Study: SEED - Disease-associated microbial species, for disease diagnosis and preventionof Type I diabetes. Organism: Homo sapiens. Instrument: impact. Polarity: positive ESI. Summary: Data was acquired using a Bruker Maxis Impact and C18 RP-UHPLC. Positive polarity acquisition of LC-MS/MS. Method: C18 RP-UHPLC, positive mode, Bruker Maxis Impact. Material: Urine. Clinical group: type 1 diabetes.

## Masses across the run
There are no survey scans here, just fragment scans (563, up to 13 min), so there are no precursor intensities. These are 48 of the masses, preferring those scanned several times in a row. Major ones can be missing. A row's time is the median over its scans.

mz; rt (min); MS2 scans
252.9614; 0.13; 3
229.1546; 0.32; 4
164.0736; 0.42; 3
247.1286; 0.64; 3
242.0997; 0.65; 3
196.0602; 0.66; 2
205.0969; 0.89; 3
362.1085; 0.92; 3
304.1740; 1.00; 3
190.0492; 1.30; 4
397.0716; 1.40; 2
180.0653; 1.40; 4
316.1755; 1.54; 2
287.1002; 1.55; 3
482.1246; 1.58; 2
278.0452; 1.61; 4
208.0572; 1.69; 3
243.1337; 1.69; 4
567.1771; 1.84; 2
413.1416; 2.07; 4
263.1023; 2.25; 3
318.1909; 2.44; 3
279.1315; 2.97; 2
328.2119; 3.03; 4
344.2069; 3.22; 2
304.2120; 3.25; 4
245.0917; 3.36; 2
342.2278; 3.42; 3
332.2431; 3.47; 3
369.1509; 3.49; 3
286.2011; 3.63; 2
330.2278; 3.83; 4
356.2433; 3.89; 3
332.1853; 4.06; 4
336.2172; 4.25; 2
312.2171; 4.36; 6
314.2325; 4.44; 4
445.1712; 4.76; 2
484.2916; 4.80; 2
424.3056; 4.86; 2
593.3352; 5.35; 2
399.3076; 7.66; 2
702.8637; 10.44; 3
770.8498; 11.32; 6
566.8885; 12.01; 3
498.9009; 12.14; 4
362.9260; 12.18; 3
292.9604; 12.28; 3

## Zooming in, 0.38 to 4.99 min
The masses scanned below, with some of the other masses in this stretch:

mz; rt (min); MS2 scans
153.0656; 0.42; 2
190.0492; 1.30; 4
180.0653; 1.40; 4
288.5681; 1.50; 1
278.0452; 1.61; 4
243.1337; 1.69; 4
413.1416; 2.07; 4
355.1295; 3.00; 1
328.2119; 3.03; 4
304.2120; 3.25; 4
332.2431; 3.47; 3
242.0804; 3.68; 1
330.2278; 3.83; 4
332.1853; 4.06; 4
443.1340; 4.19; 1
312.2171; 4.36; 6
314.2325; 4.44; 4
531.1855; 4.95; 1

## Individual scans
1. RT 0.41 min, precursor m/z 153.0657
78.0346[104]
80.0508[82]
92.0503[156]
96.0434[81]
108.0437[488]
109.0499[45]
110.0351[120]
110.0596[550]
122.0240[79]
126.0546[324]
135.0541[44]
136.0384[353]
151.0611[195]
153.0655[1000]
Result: Likely N1-Methyl-2-pyridone-5-carboxamide, Cn1cc(C(N)=O)ccc1=O (C7H8N2O2, [M+H]+). Estimated probability 0.89. Likely class: Pyridines and derivatives.
Annotated peaks: 78.0346 = C5H4N+ loss of C2H5NO2; 92.0503 = C6H6N+ loss of CH3NO2; 96.0434 = C5H6NO+ loss of C2H3NO; 108.0437 = C6H6NO+ loss of CH3NO; 110.0351 = C6H6O2+•; 110.0596 = C6H8NO+ loss of HNCO; 122.0240 = C6H4NO2+ loss of CH5N; 126.0546 = C6H8NO2+ loss of HCN; 135.0541 = C7H7N2O+ loss of H2O; 136.0384 = C7H6NO2+ loss of NH3
Ranked candidates for C7H8N2O2 [M+H]+: N1-Methyl-2-pyridone-5-carboxamide, Cn1cc(C(N)=O)ccc1=O, p=0.89; none of these, p=0.11

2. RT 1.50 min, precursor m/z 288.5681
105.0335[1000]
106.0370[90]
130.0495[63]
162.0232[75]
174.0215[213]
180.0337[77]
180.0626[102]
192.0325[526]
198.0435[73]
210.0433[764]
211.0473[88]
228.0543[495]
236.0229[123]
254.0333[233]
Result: Not annotated.

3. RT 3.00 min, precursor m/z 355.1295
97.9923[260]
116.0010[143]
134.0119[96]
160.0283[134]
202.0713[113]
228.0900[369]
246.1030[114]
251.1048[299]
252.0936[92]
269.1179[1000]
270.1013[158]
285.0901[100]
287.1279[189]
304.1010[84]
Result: Reads as calcium adduct ion (CaC13H23N4O5+). Estimated probability 0.53.

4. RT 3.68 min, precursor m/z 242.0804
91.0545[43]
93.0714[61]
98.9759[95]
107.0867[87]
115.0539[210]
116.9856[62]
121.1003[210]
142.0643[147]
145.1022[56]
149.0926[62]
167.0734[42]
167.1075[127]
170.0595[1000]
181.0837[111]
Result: Tentative composition C14H12NO3+. Estimated probability 0.74.
Annotated peaks: 91.0545 = C7H7+; 115.0539 = C9H7+; 142.0643 = C10H8N+; 170.0595 = C11H8NO+ loss of C3H4O2

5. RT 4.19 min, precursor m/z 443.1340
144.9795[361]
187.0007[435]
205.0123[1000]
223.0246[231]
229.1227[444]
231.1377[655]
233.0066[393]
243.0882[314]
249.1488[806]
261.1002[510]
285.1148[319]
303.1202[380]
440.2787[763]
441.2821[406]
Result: No confident match or formula.

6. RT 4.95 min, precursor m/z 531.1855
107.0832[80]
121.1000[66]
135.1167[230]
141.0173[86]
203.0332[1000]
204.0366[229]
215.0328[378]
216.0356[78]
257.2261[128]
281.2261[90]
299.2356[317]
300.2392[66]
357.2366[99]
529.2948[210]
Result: Tentative composition C27H31O11+. Estimated probability 0.79.
Annotated peaks: 121.1000 = C9H13+; 135.1167 = C10H15+; 141.0173 = C6H5O4+; 203.0332 = C11H7O4+; 215.0328 = C12H7O4+

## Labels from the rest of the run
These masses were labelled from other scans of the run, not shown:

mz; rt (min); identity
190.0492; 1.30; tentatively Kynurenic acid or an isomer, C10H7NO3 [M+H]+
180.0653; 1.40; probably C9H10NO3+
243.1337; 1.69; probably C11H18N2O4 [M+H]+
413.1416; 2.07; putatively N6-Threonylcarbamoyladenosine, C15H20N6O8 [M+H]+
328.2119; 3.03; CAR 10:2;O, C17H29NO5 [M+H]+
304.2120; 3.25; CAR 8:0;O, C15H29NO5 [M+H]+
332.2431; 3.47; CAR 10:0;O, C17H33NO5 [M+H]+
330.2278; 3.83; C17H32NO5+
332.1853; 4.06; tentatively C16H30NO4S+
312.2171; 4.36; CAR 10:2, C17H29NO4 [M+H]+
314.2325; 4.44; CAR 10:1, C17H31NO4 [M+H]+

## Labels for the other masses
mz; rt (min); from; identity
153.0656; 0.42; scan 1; likely N1-Methyl-2-pyridone-5-carboxamide, C7H8N2O2 [M+H]+
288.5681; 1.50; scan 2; unknown
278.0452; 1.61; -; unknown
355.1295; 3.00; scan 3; probably a calcium adduct ion
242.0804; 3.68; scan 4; tentatively C14H12NO3+
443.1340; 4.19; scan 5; unknown
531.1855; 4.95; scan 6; tentatively C27H31O11+